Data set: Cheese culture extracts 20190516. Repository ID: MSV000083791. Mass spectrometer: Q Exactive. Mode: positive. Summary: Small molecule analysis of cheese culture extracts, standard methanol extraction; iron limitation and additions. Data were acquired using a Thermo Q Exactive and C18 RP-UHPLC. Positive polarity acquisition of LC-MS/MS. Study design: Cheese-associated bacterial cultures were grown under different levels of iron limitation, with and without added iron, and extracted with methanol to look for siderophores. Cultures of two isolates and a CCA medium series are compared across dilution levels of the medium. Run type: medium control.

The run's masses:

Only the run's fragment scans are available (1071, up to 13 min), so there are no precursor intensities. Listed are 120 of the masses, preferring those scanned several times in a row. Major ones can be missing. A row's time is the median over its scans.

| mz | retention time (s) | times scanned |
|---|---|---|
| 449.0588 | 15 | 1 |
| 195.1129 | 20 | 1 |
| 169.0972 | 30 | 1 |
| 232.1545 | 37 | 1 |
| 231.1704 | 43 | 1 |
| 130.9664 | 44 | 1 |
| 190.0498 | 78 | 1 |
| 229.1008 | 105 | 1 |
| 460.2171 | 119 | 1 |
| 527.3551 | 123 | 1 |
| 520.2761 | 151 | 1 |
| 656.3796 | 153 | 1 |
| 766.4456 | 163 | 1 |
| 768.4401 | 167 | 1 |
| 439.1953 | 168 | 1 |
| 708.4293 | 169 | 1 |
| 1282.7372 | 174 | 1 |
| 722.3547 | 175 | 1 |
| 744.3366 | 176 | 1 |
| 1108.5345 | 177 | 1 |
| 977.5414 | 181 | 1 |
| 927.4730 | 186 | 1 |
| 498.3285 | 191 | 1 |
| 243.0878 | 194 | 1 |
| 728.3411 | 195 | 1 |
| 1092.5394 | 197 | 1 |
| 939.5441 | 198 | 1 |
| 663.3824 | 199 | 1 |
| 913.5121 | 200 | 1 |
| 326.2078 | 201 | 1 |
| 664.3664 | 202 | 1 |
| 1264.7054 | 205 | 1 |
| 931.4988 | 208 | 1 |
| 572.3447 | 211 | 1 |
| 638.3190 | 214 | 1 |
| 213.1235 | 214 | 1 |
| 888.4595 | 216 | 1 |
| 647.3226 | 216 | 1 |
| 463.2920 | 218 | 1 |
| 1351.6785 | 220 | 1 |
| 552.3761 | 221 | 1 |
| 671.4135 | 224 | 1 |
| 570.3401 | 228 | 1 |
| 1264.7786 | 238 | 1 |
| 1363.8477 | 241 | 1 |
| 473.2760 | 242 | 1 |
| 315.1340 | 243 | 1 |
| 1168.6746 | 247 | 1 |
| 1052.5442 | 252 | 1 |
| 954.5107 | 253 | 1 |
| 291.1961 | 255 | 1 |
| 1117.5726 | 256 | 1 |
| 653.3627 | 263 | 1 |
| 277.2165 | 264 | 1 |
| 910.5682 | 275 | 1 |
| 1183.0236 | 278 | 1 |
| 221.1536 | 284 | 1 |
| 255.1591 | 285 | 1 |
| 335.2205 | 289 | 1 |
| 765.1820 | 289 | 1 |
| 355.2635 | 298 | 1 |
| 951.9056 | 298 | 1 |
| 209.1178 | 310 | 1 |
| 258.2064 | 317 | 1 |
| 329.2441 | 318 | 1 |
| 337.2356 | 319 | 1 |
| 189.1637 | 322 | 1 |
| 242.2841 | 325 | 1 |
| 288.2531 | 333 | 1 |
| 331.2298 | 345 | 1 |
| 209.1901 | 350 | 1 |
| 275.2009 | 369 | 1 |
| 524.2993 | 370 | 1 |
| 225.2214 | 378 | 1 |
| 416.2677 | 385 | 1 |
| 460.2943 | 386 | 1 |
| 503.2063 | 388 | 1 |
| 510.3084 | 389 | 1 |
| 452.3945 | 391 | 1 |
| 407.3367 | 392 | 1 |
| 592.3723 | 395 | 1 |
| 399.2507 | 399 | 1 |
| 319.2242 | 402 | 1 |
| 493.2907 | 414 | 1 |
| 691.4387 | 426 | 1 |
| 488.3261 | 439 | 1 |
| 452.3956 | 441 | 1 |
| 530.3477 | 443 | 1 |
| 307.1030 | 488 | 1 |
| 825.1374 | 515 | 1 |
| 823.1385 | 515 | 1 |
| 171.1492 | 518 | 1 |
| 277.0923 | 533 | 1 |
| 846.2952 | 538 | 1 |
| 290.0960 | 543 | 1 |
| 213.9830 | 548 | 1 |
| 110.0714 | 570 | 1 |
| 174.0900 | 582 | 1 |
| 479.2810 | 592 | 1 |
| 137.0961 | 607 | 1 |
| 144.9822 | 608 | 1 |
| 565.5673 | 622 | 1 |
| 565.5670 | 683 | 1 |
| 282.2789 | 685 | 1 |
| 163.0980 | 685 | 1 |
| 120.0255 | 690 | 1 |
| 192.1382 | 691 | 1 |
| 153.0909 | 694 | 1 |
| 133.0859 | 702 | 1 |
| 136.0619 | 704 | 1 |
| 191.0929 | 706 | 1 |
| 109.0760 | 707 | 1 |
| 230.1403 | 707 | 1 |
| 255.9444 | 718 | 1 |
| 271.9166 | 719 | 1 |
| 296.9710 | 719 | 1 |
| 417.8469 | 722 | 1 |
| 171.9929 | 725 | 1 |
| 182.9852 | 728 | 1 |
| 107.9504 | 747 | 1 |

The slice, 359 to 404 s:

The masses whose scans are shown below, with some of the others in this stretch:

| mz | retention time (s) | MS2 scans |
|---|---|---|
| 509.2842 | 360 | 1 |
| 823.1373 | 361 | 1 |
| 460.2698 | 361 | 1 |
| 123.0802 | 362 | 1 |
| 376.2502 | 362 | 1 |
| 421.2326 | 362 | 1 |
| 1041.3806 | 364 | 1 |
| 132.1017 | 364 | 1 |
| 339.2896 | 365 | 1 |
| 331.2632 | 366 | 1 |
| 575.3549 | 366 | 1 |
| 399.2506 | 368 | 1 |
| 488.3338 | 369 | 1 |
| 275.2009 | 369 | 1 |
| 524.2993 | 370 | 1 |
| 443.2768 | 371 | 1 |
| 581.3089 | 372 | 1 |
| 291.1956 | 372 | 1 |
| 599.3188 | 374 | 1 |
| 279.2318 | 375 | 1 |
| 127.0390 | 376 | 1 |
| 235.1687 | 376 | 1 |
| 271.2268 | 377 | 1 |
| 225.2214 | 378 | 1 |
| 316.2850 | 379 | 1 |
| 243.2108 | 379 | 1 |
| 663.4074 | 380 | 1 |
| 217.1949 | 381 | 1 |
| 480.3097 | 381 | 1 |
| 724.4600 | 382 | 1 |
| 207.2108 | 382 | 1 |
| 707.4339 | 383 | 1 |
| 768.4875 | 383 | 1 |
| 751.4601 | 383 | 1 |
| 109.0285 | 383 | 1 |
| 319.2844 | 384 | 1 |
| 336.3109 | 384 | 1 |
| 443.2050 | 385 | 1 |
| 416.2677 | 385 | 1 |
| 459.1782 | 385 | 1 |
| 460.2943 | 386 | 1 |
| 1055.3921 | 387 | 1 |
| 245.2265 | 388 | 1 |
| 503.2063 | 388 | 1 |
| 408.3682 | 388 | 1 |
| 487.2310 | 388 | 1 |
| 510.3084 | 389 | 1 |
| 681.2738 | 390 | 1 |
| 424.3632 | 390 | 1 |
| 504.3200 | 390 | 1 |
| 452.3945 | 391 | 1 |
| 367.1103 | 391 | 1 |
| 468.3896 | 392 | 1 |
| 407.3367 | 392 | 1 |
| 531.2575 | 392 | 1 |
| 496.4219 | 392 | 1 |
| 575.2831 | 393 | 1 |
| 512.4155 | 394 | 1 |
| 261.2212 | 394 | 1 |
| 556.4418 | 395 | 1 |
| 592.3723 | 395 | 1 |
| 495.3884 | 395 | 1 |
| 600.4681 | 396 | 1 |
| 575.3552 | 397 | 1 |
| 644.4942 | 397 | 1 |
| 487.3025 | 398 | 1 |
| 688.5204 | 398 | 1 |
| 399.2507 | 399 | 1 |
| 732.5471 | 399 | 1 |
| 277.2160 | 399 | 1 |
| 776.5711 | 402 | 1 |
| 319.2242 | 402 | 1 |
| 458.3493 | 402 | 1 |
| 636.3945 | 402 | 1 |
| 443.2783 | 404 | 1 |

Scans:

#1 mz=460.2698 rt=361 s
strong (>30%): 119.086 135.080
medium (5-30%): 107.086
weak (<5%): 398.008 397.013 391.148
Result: Ranked ion formulas (unconfirmed): C26H38NO6+ 0.69. If C26H38NO6+: assigned product ions: 135.080 C9H11O+, 119.086 C9H11+, 107.086 C8H11+. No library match.

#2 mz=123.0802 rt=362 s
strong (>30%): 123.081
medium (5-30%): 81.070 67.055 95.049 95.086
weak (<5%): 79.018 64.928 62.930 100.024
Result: Best ion formula, uncertain: C8H11O+. A better scan would help confirm this. Confidence 0.77.
Annotated peaks: 123.081 C8H11O+ (precursor); 95.086 C7H11+ loss of CO; 95.049 C6H7O+ loss of C2H4; 81.070 C6H9+ loss of C2H2O; 79.018 C5H3O+ loss of C3H8; 67.055 C5H7+ loss of C3H4O

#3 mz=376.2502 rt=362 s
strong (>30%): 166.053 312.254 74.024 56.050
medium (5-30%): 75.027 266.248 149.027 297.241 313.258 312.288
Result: Likely formula C19H37NO4S ([M+H]+, ion C19H38NO4S+). Confidence 0.93.
Annotated peaks: 312.254 C18H34NO3+ loss of CH4OS; 266.248 C17H32NO+ loss of C2H6O3S; 166.053 C5H12NO3S+; 149.027 C5H9O3S+; 75.027 C3H7S+; 74.024 C2H4NO2+; 56.050 C3H6N+
Chance of each structure for C19H37NO4S [M+H]+: 4-methylsulfinyl-2-(tetradecanoylamino)butanoic acid, CCCCCCCCCCCCCC(=O)NC(CCS(C)=O)C(=O)O (in silico): 0.12; other: 0.88

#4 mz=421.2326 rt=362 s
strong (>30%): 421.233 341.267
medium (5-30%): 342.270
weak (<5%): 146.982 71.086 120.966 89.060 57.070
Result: Likely Tri(butoxyethyl)phosphate, CCCCOCCOP(=O)(OCCOCCCC)OCCOCCCC (C18H39O7P, [M+Na]+). Confidence 0.80. Class: Organic phosphoric acids and derivatives.
Annotated peaks: 421.233 C18H39NaO7P+ (precursor); 341.267 C18H38NaO4+ loss of HPO3
Chance of each structure for C18H39O7P [M+Na]+: Tri(butoxyethyl)phosphate, CCCCOCCOP(=O)(OCCOCCCC)OCCOCCCC: 0.80; other: 0.20

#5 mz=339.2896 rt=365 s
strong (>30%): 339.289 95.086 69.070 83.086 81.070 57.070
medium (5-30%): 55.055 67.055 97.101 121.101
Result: Likely formula C21H40O4 ([M+H-H2O]+, ion C21H39O3+). Confidence 0.98.
Annotated peaks: 339.289 C21H39O3+ (precursor); 121.101 C9H13+; 97.101 C7H13+; 95.086 C7H11+; 83.086 C6H11+; 81.070 C6H9+; 69.070 C5H9+; 67.055 C5H7+; 57.070 C4H9+; 55.055 C4H7+

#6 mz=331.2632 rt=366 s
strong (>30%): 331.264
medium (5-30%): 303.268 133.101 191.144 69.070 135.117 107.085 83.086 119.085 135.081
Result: Ion formula C22H35O2+; adduct and structure open. Confidence 1.00.
Annotated peaks: 331.264 C22H35O2+ (precursor); 303.268 C21H35O+ loss of CO; 191.144 C13H19O+ loss of C9H16O; 135.117 C10H15+ loss of C12H20O2; 135.081 C9H11O+ loss of C13H24O; 133.101 C10H13+ loss of C12H22O2; 119.085 C9H11+; 107.085 C8H11+; 83.086 C6H11+; 69.070 C5H9+

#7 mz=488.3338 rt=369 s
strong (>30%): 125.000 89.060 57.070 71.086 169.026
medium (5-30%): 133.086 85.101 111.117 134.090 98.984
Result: Small ions: 133.086 C6H13O3+, 111.117 C8H15+, 89.060 C4H9O2+, 85.101 C6H13+, 71.086 C5H11+, 57.070 C4H9+. Often a marker: 133.086 (polyethylene glycol unit), 89.060 (polyethylene glycol unit); isomers are possible. No confident formula. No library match.

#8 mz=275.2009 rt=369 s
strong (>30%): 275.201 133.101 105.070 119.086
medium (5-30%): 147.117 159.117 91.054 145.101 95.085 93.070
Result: Ion formula C18H27O2+; adduct and structure open. Confidence 1.00.
Annotated peaks: 275.201 C18H27O2+ (precursor); 159.117 C12H15+ loss of C6H12O2; 147.117 C11H15+ loss of C7H12O2; 145.101 C11H13+ loss of C7H14O2; 133.101 C10H13+ loss of C8H14O2; 119.086 C9H11+ loss of C9H16O2; 105.070 C8H9+ loss of C10H18O2; 95.085 C7H11+ loss of C11H16O2; 93.070 C7H9+ loss of C11H18O2; 91.054 C7H7+ loss of C11H20O2

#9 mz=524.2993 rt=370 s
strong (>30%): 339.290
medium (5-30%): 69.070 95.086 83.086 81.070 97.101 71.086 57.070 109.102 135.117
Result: Ion formula C24H47NO9P+; adduct and structure open. Confidence 1.00.
Annotated peaks: 339.290 C21H39O3+ loss of C3H8NO6P; 135.117 C10H15+; 109.102 C8H13+; 97.101 C7H13+; 95.086 C7H11+; 83.086 C6H11+; 81.070 C6H9+; 71.086 C5H11+; 69.070 C5H9+; 57.070 C4H9+

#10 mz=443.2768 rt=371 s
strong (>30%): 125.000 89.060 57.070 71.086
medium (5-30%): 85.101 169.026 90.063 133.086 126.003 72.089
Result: Likely formula C20H43O8P ([M+H]+, ion C20H44O8P+). Confidence 0.95.
Annotated peaks: 169.026 C4H10O5P+; 133.086 C6H13O3+; 125.000 C2H6O4P+; 89.060 C4H9O2+; 85.101 C6H13+; 71.086 C5H11+; 57.070 C4H9+
Chance of each structure for C20H43O8P [M+H]+: CCCCCCCCCCCCOCCOCCOCCOCCOP(=O)(O)O: 0.61; other: 0.39

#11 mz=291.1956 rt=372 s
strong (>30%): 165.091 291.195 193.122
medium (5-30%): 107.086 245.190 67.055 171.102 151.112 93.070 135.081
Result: Ion formula C18H27O3+; adduct and structure open. Confidence 1.00.
Annotated peaks: 291.195 C18H27O3+ (precursor); 245.190 C17H25O+ loss of CH2O2; 193.122 C12H17O2+ loss of C6H10O; 171.102 C9H15O3+ loss of C9H12; 165.091 C10H13O2+ loss of C8H14O; 151.112 C10H15O+ loss of C8H12O2; 135.081 C9H11O+ loss of C9H16O2; 107.086 C8H11+ loss of C10H16O3; 93.070 C7H9+ loss of C11H18O3; 67.055 C5H7+

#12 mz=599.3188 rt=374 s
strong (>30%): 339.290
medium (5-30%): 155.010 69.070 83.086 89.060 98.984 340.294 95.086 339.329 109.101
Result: [M+H]+ of LPI 18:1, C27H51O12P. Confidence 0.92.
Annotated peaks: 339.290 C21H39O3+; 155.010 C3H8O5P+; 109.101 C8H13+; 98.984 H4O4P+; 95.086 C7H11+; 89.060 C4H9O2+; 83.086 C6H11+; 69.070 C5H9+

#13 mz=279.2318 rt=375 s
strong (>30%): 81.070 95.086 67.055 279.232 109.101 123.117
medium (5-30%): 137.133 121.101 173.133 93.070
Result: Ion formula C18H31O2+; adduct and structure open. Confidence 1.00.
Annotated peaks: 279.232 C18H31O2+ (precursor); 137.133 C10H17+ loss of C8H14O2; 123.117 C9H15+ loss of C9H16O2; 121.101 C9H13+ loss of C9H18O2; 109.101 C8H13+ loss of C10H18O2; 95.086 C7H11+ loss of C11H20O2; 93.070 C7H9+ loss of C11H22O2; 81.070 C6H9+ loss of C12H22O2; 67.055 C5H7+

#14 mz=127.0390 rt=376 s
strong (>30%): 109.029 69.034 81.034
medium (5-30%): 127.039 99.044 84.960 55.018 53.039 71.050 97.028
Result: Ion formula C6H7O3+; adduct and structure open. Confidence 1.00.
Annotated peaks: 127.039 C6H7O3+ (precursor); 109.029 C6H5O2+ loss of H2O; 99.044 C5H7O2+ loss of CO; 97.028 C5H5O2+ loss of CH2O; 81.034 C5H5O+ loss of CH2O2; 71.050 C4H7O+ loss of C2O2; 69.034 C4H5O+ loss of C2H2O2; 55.018 C3H3O+ loss of C3H4O2; 53.039 C4H5+ loss of C2H2O3

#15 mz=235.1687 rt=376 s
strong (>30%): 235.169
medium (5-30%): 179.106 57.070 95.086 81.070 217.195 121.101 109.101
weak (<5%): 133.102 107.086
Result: Likely formula C15H22O2 ([M+H]+, ion C15H23O2+). Confidence 0.95.
Annotated peaks: 235.169 C15H23O2+ (precursor); 179.106 C11H15O2+ loss of C4H8; 133.102 C10H13+ loss of C5H10O2; 121.101 C9H13+ loss of C6H10O2; 109.101 C8H13+ loss of C7H10O2; 107.086 C8H11+ loss of C7H12O2; 95.086 C7H11+ loss of C8H12O2; 81.070 C6H9+ loss of C9H14O2; 57.070 C4H9+ loss of C11H14O2
Chance of each structure for C15H22O2 [M+H]+: 3,5-Ditert-butyl-4-hydroxybenzaldehyde, CC(C)(C)c1cc(C=O)cc(C(C)(C)C)c1O: 0.22; 3,5-Di-tert-butylsalicylaldehyde, CC(C)(C)c1cc(C=O)c(O)c(C(C)(C)C)c1: 0.13; 3,5-Di-tert-butylbenzoic acid, CC(C)(C)c1cc(C(=O)O)cc(C(C)(C)C)c1: 0.04; other: 0.61

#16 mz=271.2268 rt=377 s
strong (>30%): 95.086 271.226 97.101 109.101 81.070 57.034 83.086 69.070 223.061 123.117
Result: Likely formula C16H30O3 ([M+H]+, ion C16H31O3+). Confidence 0.82.
Annotated peaks: 271.226 C16H31O3+ (precursor); 123.117 C9H15+ loss of C7H16O3; 109.101 C8H13+ loss of C8H18O3; 97.101 C7H13+ loss of C9H18O3; 95.086 C7H11+ loss of C9H20O3; 83.086 C6H11+ loss of C10H20O3; 81.070 C6H9+ loss of C10H22O3; 69.070 C5H9+; 57.034 C3H5O+

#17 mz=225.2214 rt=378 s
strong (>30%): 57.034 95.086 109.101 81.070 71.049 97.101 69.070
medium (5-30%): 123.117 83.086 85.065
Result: Ion formula C15H29O+; adduct and structure open. Confidence 1.00.
Annotated peaks: 123.117 C9H15+ loss of C6H14O; 109.101 C8H13+ loss of C7H16O; 97.101 C7H13+ loss of C8H16O; 95.086 C7H11+ loss of C8H18O; 85.065 C5H9O+ loss of C10H20; 83.086 C6H11+ loss of C9H18O; 81.070 C6H9+ loss of C9H20O; 71.049 C4H7O+ loss of C11H22; 69.070 C5H9+ loss of C10H20O; 57.034 C3H5O+ loss of C12H24

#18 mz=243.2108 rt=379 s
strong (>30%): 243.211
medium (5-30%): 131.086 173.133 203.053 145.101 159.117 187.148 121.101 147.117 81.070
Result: Ion formula C18H27+; adduct and structure open. Confidence 0.97.
Annotated peaks: 243.211 C18H27+ (precursor); 187.148 C14H19+ loss of C4H8; 173.133 C13H17+ loss of C5H10; 159.117 C12H15+ loss of C6H12; 147.117 C11H15+ loss of C7H12; 145.101 C11H13+ loss of C7H14; 131.086 C10H11+ loss of C8H16; 121.101 C9H13+ loss of C9H14; 81.070 C6H9+ loss of C12H18

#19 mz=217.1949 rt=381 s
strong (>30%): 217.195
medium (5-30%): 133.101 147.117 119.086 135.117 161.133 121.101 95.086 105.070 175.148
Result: Ion formula C16H25+; adduct and structure open. Confidence 1.00.
Annotated peaks: 217.195 C16H25+ (precursor); 175.148 C13H19+ loss of C3H6; 161.133 C12H17+ loss of C4H8; 147.117 C11H15+ loss of C5H10; 135.117 C10H15+ loss of C6H10; 133.101 C10H13+ loss of C6H12; 121.101 C9H13+ loss of C7H12; 119.086 C9H11+ loss of C7H14; 105.070 C8H9+ loss of C8H16; 95.086 C7H11+ loss of C9H14

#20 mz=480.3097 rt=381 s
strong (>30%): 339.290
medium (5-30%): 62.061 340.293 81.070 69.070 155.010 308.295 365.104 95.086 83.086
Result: [M+H]+ of LPE 18:1, C23H46NO7P (rule-based lipid annotation). The chain is known only by its carbons and double bonds.
Annotated peaks: 339.290 C21H39O3+ loss of C2H8NO4P; 308.295 C20H38NO+ loss of C3H9O6P; 155.010 C3H8O5P+; 95.086 C7H11+; 83.086 C6H11+; 81.070 C6H9+; 69.070 C5H9+; 62.061 C2H8NO+

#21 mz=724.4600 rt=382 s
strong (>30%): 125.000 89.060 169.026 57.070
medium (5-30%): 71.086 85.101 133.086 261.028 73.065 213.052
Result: Small ions: 133.086 C6H13O3+, 89.060 C4H9O2+, 85.101 C6H13+, 73.065 C4H9O+, 71.086 C5H11+, 57.070 C4H9+. Often a marker: 89.060 (polyethylene glycol unit); isomers are possible. No confident formula. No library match.

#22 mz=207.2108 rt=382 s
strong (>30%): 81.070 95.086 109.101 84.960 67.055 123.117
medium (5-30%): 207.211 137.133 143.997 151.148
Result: Ion formula C15H27+; adduct and structure open. Confidence 1.00.
Annotated peaks: 207.211 C15H27+ (precursor); 151.148 C11H19+ loss of C4H8; 137.133 C10H17+ loss of C5H10; 123.117 C9H15+ loss of C6H12; 109.101 C8H13+ loss of C7H14; 95.086 C7H11+ loss of C8H16; 81.070 C6H9+ loss of C9H18; 67.055 C5H7+ loss of C10H20

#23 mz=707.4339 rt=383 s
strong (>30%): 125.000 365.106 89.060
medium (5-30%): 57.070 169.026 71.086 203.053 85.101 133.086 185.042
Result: Small ions: 133.086 C6H13O3+, 89.060 C4H9O2+, 85.101 C6H13+, 71.086 C5H11+, 57.070 C4H9+. Often a marker: 89.060 (polyethylene glycol unit); isomers are possible. Ranked ion formulas (unconfirmed): C37H64NaO11+ 0.33. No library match.

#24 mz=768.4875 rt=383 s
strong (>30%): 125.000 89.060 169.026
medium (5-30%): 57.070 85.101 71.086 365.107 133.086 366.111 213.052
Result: Small ions: 133.086 C6H13O3+, 89.060 C4H9O2+, 85.101 C6H13+, 71.086 C5H11+, 57.070 C4H9+. Often a marker: 89.060 (polyethylene glycol unit); isomers are possible. No confident formula. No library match.

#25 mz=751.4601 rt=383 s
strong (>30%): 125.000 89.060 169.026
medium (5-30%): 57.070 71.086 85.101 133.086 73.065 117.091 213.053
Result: Small ions: 133.086 C6H13O3+, 117.091 C6H13O2+, 89.060 C4H9O2+, 85.101 C6H13+, 73.065 C4H9O+, 71.086 C5H11+, 57.070 C4H9+. Often a marker: 89.060 (polyethylene glycol unit); isomers are possible. Ranked ion formulas (unconfirmed): C39H68NaO12+ 0.36. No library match.

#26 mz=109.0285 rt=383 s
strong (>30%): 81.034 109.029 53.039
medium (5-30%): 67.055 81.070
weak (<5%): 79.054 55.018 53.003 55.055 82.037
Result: Ion formula C6H5O2+; adduct and structure open. Confidence 1.00.
Annotated peaks: 109.029 C6H5O2+ (precursor); 81.034 C5H5O+ loss of CO; 53.039 C4H5+ loss of C2O2
Chance of each structure: 1,4-benzoquinone, O=C1C=CC(=O)C=C1 as [M+H]+: 0.27; 5-Hydroxymethyl-2-furancarboxaldehyde, O=Cc1ccc(CO)o1 as [M+H-H2O]+: 0.10; 1,2-Benzoquinone, O=C1C=CC=CC1=O as [M+H]+: 0.06; other: 0.57

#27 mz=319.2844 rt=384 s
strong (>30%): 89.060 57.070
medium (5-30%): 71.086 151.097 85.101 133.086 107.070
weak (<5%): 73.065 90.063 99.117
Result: Ion formula C18H39O4+; adduct and structure open. Confidence 1.00.
Annotated peaks: 151.097 C6H15O4+ loss of C12H24; 107.070 C4H11O3+; 85.101 C6H13+; 71.086 C5H11+; 57.070 C4H9+

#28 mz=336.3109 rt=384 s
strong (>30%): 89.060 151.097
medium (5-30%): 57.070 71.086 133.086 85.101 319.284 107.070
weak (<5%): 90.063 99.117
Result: [M+NH4]+ of C18H38O4; a weak lead is Triethylene Glycol Monododecyl Ether, CCCCCCCCCCCCOCCOCCOCCO or something close to it. Confidence 0.53. Class: Organooxygen compounds.
Annotated peaks: 319.284 C18H39O4+ loss of NH3; 151.097 C6H15O4+ loss of C12H27N; 107.070 C4H11O3+; 85.101 C6H13+; 71.086 C5H11+; 57.070 C4H9+

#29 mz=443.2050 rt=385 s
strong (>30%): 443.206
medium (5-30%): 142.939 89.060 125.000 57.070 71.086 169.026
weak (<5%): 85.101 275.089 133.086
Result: Small ions: 133.086 C6H13O3+, 89.060 C4H9O2+, 85.101 C6H13+, 71.086 C5H11+, 57.070 C4H9+. Often a marker: 133.086 (polyethylene glycol unit), 89.060 (polyethylene glycol unit); isomers are possible. No confident formula. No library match.

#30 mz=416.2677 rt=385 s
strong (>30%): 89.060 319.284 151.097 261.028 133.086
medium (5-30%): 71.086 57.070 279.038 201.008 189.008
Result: [M+NH4]+ of C18H38O7S; a weak lead is 2-[2-(2-dodecoxyethoxy)ethoxy]ethyl hydrogen sulfate, CCCCCCCCCCCCOCCOCCOCCOS(=O)(=O)O or something close to it. Confidence 0.65. Class: Organic sulfuric acids and derivatives.
Annotated peaks: 319.284 C18H39O4+ loss of H3NO3S; 151.097 C6H15O4+; 133.086 C6H13O3+; 89.060 C4H9O2+; 71.086 C5H11+; 57.070 C4H9+

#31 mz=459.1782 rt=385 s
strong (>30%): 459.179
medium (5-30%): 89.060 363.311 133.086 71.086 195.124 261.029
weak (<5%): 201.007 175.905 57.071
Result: Small ions: 133.086 C6H13O3+, 89.060 C4H9O2+, 71.086 C5H11+. Often a marker: 133.086 (polyethylene glycol unit), 89.060 (polyethylene glycol unit); isomers are possible. No confident formula. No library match.

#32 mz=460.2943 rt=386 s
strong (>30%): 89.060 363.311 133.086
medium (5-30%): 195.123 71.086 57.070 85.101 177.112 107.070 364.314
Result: [M+NH4]+ of C20H42O8S; a weak lead is CCCCCCCCCCCCOCCOCCOCCOCCOS(=O)(=O)O or something close to it. Confidence 0.56. Class: Organic sulfuric acids and derivatives.
Annotated peaks: 363.311 C20H43O5+ loss of H3NO3S; 195.123 C8H19O5+; 177.112 C8H17O4+; 133.086 C6H13O3+; 107.070 C4H11O3+; 89.060 C4H9O2+; 85.101 C6H13+; 71.086 C5H11+; 57.070 C4H9+

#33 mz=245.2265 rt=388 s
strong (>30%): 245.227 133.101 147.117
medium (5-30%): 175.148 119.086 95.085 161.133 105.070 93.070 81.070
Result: Ion formula C18H29+; adduct and structure open. Confidence 1.00.
Annotated peaks: 245.227 C18H29+ (precursor); 175.148 C13H19+ loss of C5H10; 161.133 C12H17+ loss of C6H12; 147.117 C11H15+ loss of C7H14; 133.101 C10H13+ loss of C8H16; 119.086 C9H11+ loss of C9H18; 105.070 C8H9+ loss of C10H20; 95.085 C7H11+ loss of C11H18; 93.070 C7H9+ loss of C11H20; 81.070 C6H9+ loss of C12H20

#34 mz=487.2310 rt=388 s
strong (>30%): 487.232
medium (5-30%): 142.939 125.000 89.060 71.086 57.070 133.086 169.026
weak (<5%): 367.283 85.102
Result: Elutes with scan 32, and together they fit one molecule, C20H42O8S, as [M+NH4]+ there and [M+2Na-H]+ here. Going by this scan only: Small ions: 133.086 C6H13O3+, 89.060 C4H9O2+, 85.102 C6H13+, 71.086 C5H11+, 57.070 C4H9+. Often a marker: 133.086 (polyethylene glycol unit), 89.060 (polyethylene glycol unit); isomers are possible. No confident formula. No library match.

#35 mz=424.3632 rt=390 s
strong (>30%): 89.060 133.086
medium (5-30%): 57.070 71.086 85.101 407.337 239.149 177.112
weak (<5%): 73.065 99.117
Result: Laureth-5, CCCCCCCCCCCCOCCOCCOCCOCCOCCO or a close isomer (C22H46O6, [M+NH4]+). Confidence 0.94.
Annotated peaks: 407.337 C22H47O6+ loss of NH3; 239.149 C10H23O6+ loss of C12H27N; 85.101 C6H13+; 73.065 C4H9O+; 71.086 C5H11+; 57.070 C4H9+
Chance of each structure for C22H46O6 [M+NH4]+: Laureth-5, CCCCCCCCCCCCOCCOCCOCCOCCOCCO: 0.35; CCCCCC(C)CCCCCOCCOCCOCCOCCOCCO: 0.07; CCCCCCCCC(C)CCOCCOCCOCCOCCOCCO: 0.06; CCCCCCC(C)CCCCOCCOCCOCCOCCOCCO: 0.03; other: 0.49

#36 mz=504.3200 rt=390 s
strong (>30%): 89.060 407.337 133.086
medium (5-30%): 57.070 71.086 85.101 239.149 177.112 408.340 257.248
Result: [M+NH4]+ of C22H46O9S; probably C12-alkyl-5-ethoxy-sulfate, CCCCCCCCCCCCOCCOCCOCCOCCOCCOS(=O)(=O)O or a near isomer. Confidence 0.73. Class: Organic sulfuric acids and derivatives.
Annotated peaks: 407.337 C22H47O6+ loss of H3NO3S; 257.248 C16H33O2+; 239.149 C10H23O6+; 177.112 C8H17O4+; 133.086 C6H13O3+; 89.060 C4H9O2+; 85.101 C6H13+; 71.086 C5H11+; 57.070 C4H9+

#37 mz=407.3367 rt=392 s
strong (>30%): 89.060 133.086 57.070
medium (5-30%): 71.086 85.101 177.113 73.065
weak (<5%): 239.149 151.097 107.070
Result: Appears at about the same time as scan 35, and the two masses fit one molecule, C22H46O6, as [M+NH4]+ there and [M+H]+ here. C22H46O6, seen as [M+H]+. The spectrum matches Laureth-5, CCCCCCCCCCCCOCCOCCOCCOCCOCCO (MSI level 2). Branching and double-bond position are not determined by this spectrum.
Annotated peaks: 239.149 C10H23O6+ loss of C12H24; 151.097 C6H15O4+; 85.101 C6H13+; 73.065 C4H9O+; 71.086 C5H11+; 57.070 C4H9+

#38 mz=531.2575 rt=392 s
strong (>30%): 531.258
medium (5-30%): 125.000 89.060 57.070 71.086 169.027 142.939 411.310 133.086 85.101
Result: Appears at about the same time as scan 36, and together they fit one molecule, C22H46O9S, as [M+NH4]+ there and [M+2Na-H]+ here. Without that clue: Small ions: 133.086 C6H13O3+, 89.060 C4H9O2+, 85.101 C6H13+, 71.086 C5H11+, 57.070 C4H9+. Often a marker: 133.086 (polyethylene glycol unit), 89.060 (polyethylene glycol unit); isomers are possible. No confident formula. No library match.

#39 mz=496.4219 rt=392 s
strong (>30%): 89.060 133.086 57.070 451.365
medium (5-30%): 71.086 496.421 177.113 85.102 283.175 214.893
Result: [M+NH4]+ of C26H54O7; a weak lead is 3,6,9,12,15,18-Hexaoxadotriacontan-1-ol, CCCCCCCCCCCCCCOCCOCCOCCOCCOCCOCCO or something close to it. Confidence 0.52.
Annotated peaks: 496.421 C26H58NO7+ (precursor); 451.365 C24H51O7+ loss of C2H7N; 283.175 C12H27O7+; 85.102 C6H13+; 71.086 C5H11+; 57.070 C4H9+
Chance of each structure for C26H54O7 [M+NH4]+: 3,6,9,12,15,18-Hexaoxadotriacontan-1-ol, CCCCCCCCCCCCCCOCCOCCOCCOCCOCCOCCO: 0.34; other: 0.66

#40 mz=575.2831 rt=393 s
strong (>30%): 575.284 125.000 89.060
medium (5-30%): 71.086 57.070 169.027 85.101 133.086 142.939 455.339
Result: Ranked ion formulas (unconfirmed): C29H44NaO10+ 0.63. The first would be C29H44O10 as [M+Na]+. If C29H44NaO10+: fragments: 169.027 C9H6NaO2+, 133.086 C6H13O3+, 89.060 C4H9O2+, 85.101 C6H13+, 71.086 C5H11+, 57.070 C4H9+. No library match.

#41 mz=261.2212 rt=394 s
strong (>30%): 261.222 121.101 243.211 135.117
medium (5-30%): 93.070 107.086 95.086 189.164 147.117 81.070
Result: Ion formula C18H29O+; adduct and structure open. Confidence 1.00.
Annotated peaks: 261.222 C18H29O+ (precursor); 243.211 C18H27+ loss of H2O; 189.164 C14H21+ loss of C4H8O; 147.117 C11H15+ loss of C7H14O; 135.117 C10H15+ loss of C8H14O; 121.101 C9H13+ loss of C9H16O; 107.086 C8H11+ loss of C10H18O; 95.086 C7H11+ loss of C11H18O; 93.070 C7H9+ loss of C11H20O; 81.070 C6H9+ loss of C12H20O

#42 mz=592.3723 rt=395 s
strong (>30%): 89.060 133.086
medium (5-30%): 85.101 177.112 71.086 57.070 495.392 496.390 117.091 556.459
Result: [M+NH4]+ of C26H54O11S; a weak lead is CCCCCCCCCCCCOCCOCCOCCOCCOCCOCCOCCOS(=O)(=O)O or something close to it. Confidence 0.62. Class: Organic sulfuric acids and derivatives.
Annotated peaks: 177.112 C8H17O4+; 133.086 C6H13O3+; 117.091 C6H13O2+; 89.060 C4H9O2+; 85.101 C6H13+; 71.086 C5H11+; 57.070 C4H9+

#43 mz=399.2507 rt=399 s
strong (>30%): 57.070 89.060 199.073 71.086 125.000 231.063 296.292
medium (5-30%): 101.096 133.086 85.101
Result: C18H39O7P, [M+H]+: Tri(butoxyethyl)phosphate or an isomer (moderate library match). CCCCOCCOP(=O)(OCCOCCCC)OCCOCCCC.
Annotated peaks: 199.073 C6H16O5P+; 125.000 C2H6O4P+; 101.096 C6H13O+; 89.060 C4H9O2+; 57.070 C4H9+

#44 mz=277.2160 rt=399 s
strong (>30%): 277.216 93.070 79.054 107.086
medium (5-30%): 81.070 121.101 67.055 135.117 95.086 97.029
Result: Ion formula C18H29O2+; adduct and structure open. Confidence 1.00.
Annotated peaks: 277.216 C18H29O2+ (precursor); 135.117 C10H15+ loss of C8H14O2; 121.101 C9H13+ loss of C9H16O2; 107.086 C8H11+ loss of C10H18O2; 97.029 C5H5O2+ loss of C13H24; 95.086 C7H11+ loss of C11H18O2; 93.070 C7H9+ loss of C11H20O2; 81.070 C6H9+ loss of C12H20O2; 79.054 C6H7+ loss of C12H22O2; 67.055 C5H7+

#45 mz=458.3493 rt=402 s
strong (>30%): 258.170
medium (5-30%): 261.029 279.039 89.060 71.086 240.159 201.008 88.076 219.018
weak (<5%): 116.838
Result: Small ions: 89.060 C4H9O2+, 88.076 C4H10NO+, 71.086 C5H11+. Ranked ion formulas (unconfirmed): C25H48NO6+ 0.27. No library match.

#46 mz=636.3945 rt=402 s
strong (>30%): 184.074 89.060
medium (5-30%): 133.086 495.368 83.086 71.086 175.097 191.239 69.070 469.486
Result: Small ions: 133.086 C6H13O3+, 89.060 C4H9O2+, 83.086 C6H11+, 71.086 C5H11+, 69.070 C5H9+. Often a marker: 89.060 (polyethylene glycol unit); isomers are possible. No confident formula. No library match.

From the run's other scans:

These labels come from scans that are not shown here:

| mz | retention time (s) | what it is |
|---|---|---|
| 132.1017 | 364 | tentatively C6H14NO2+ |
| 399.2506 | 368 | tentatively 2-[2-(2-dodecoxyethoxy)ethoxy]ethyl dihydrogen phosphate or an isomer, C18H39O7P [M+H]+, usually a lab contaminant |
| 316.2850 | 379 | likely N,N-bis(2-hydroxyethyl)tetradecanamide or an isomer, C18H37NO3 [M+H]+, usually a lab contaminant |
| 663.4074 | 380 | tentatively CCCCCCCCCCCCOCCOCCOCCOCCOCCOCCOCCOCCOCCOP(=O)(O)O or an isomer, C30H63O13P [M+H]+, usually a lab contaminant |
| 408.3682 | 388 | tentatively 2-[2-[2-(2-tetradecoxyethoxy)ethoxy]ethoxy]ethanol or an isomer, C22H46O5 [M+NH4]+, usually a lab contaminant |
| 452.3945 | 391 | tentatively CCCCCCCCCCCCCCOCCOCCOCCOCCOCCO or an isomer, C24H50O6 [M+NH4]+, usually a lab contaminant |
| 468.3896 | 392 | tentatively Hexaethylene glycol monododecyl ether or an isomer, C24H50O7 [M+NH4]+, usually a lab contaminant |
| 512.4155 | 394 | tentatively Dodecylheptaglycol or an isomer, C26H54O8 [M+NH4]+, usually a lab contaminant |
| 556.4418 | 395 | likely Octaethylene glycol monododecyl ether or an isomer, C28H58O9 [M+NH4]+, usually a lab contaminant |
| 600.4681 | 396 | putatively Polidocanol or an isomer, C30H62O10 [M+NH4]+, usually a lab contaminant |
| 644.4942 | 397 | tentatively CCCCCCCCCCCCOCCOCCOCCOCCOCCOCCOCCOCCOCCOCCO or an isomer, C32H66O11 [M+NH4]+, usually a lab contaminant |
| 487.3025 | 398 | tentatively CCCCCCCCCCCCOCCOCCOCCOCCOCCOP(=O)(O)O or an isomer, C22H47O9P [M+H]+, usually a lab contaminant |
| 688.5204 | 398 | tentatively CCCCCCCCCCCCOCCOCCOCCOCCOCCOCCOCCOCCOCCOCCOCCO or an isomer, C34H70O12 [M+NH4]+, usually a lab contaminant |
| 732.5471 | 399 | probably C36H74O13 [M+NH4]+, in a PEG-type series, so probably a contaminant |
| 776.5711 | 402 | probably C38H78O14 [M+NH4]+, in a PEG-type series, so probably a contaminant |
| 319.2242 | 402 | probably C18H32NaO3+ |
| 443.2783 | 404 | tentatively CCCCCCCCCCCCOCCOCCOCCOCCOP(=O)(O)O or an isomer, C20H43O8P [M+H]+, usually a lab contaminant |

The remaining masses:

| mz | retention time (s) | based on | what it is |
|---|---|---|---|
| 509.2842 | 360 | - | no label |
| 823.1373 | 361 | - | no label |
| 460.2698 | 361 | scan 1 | no label |
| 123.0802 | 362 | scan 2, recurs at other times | tentatively C8H11O+ (perhaps background, or a peak's tail) |
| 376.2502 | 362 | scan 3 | probably C19H37NO4S [M+H]+ |
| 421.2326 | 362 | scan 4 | likely Tri(butoxyethyl)phosphate, C18H39O7P [M+Na]+, usually a lab contaminant |
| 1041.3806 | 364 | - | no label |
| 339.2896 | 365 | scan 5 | probably C21H40O4 [M+H-H2O]+ |
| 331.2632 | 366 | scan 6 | C22H35O2+ |
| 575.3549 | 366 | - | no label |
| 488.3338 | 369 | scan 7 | no label |
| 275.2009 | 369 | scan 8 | C18H27O2+ |
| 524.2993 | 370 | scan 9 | C24H47NO9P+ |
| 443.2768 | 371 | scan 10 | probably C20H43O8P [M+H]+ |
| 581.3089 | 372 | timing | probably [M+H-H2O]+ of the molecule that gives 599.3188 (LPI 18:1) |
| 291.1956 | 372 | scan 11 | C18H27O3+ |
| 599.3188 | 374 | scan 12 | LPI 18:1, C27H51O12P [M+H]+ |
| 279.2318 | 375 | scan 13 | C18H31O2+ |
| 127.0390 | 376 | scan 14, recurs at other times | C6H7O3+ (perhaps background, or a peak's tail) |
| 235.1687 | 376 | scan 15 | probably C15H22O2 [M+H]+ |
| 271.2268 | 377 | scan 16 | probably C16H30O3 [M+H]+ |
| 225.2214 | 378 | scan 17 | C15H29O+ |
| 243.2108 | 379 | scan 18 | C18H27+ |
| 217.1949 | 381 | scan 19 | C16H25+ |
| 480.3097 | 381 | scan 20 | LPE 18:1, C23H46NO7P [M+H]+ |
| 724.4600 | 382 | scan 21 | no label |
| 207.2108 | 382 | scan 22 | C15H27+ |
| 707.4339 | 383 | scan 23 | no label |
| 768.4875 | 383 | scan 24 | no label |
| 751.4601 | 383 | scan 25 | no label |
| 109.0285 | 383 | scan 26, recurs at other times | C6H5O2+ (perhaps background, or a peak's tail) |
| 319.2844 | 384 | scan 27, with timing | probably [M+H]+ of the molecule that gives 336.3109 (tentatively Triethylene Glycol Monododecyl Ether or an isomer), usually a lab contaminant |
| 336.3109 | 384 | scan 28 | tentatively Triethylene Glycol Monododecyl Ether or an isomer, C18H38O4 [M+NH4]+, usually a lab contaminant |
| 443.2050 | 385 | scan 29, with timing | probably [M+2Na-H]+ of the molecule that gives 416.2677 (C18H38O7S), usually a lab contaminant |
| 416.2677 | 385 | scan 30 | tentatively 2-[2-(2-dodecoxyethoxy)ethoxy]ethyl hydrogen sulfate or an isomer, C18H38O7S [M+NH4]+, usually a lab contaminant |
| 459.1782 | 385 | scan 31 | no label |
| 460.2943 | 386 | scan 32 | tentatively CCCCCCCCCCCCOCCOCCOCCOCCOS(=O)(=O)O or an isomer, C20H42O8S [M+NH4]+, usually a lab contaminant |
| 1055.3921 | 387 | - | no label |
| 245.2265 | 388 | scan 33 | C18H29+ |
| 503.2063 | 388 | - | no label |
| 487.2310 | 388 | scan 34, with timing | probably [M+2Na-H]+ of the molecule that gives 460.2943 (tentatively CCCCCCCCCCCCOCCOCCOCCOCCOS(=O)(=O)O or an isomer), usually a lab contaminant |
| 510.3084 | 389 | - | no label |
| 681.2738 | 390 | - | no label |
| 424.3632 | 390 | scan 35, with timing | probably [M+NH4]+ of the molecule that gives 407.3367 (putatively Laureth-5 or an isomer), usually a lab contaminant |
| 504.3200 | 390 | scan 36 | likely C12-alkyl-5-ethoxy-sulfate or an isomer, C22H46O9S [M+NH4]+, usually a lab contaminant |
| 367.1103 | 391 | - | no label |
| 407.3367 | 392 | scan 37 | putatively Laureth-5 or an isomer, C22H46O6 [M+H]+, usually a lab contaminant |
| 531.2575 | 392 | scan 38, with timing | probably [M+2Na-H]+ of the molecule that gives 504.3200 (likely C12-alkyl-5-ethoxy-sulfate or an isomer), usually a lab contaminant |
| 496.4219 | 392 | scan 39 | tentatively 3,6,9,12,15,18-Hexaoxadotriacontan-1-ol or an isomer, C26H54O7 [M+NH4]+, usually a lab contaminant |
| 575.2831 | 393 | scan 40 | no label |
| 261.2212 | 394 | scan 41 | C18H29O+ |
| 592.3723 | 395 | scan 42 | tentatively CCCCCCCCCCCCOCCOCCOCCOCCOCCOCCOCCOS(=O)(=O)O or an isomer, C26H54O11S [M+NH4]+, usually a lab contaminant |
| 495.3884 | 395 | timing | probably [M+H]+ of the molecule that gives 512.4155 (tentatively Dodecylheptaglycol or an isomer), usually a lab contaminant |
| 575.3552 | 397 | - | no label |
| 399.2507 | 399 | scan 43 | tentatively Tri(butoxyethyl)phosphate or an isomer, C18H39O7P [M+H]+, usually a lab contaminant |
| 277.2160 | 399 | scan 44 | C18H29O2+ |
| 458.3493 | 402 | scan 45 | no label |
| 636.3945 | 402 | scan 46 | no label |

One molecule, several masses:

- At 374 s, 2 masses probably come from one molecule, LPI 18:1 (C27H51O12P): 599.3188 [M+H]+ and 581.3089 [M+H-H2O]+.
- At 384 s, 2 masses probably come from one molecule, tentatively Triethylene Glycol Monododecyl Ether or an isomer (C18H38O4), usually a lab contaminant: 336.3109 [M+NH4]+ and 319.2844 [M+H]+.
- At 385 s, 2 masses probably come from one molecule, tentatively 2-[2-(2-dodecoxyethoxy)ethoxy]ethyl hydrogen sulfate or an isomer (C18H38O7S), usually a lab contaminant: 416.2677 [M+NH4]+ and 443.2050 [M+2Na-H]+.
- At 386 s, 2 masses probably come from one molecule, tentatively CCCCCCCCCCCCOCCOCCOCCOCCOS(=O)(=O)O or an isomer (C20H42O8S), usually a lab contaminant: 460.2943 [M+NH4]+ and 487.2310 [M+2Na-H]+.
- At 390 s, 2 masses probably come from one molecule, likely C12-alkyl-5-ethoxy-sulfate or an isomer (C22H46O9S), usually a lab contaminant: 504.3200 [M+NH4]+ and 531.2575 [M+2Na-H]+.
- At 392 s, 2 masses probably come from one molecule, putatively Laureth-5 or an isomer (C22H46O6), usually a lab contaminant: 407.3367 [M+H]+ and 424.3632 [M+NH4]+.
- At 394 s, 2 masses probably come from one molecule, tentatively Dodecylheptaglycol or an isomer (C26H54O8), usually a lab contaminant: 512.4155 [M+NH4]+ and 495.3884 [M+H]+.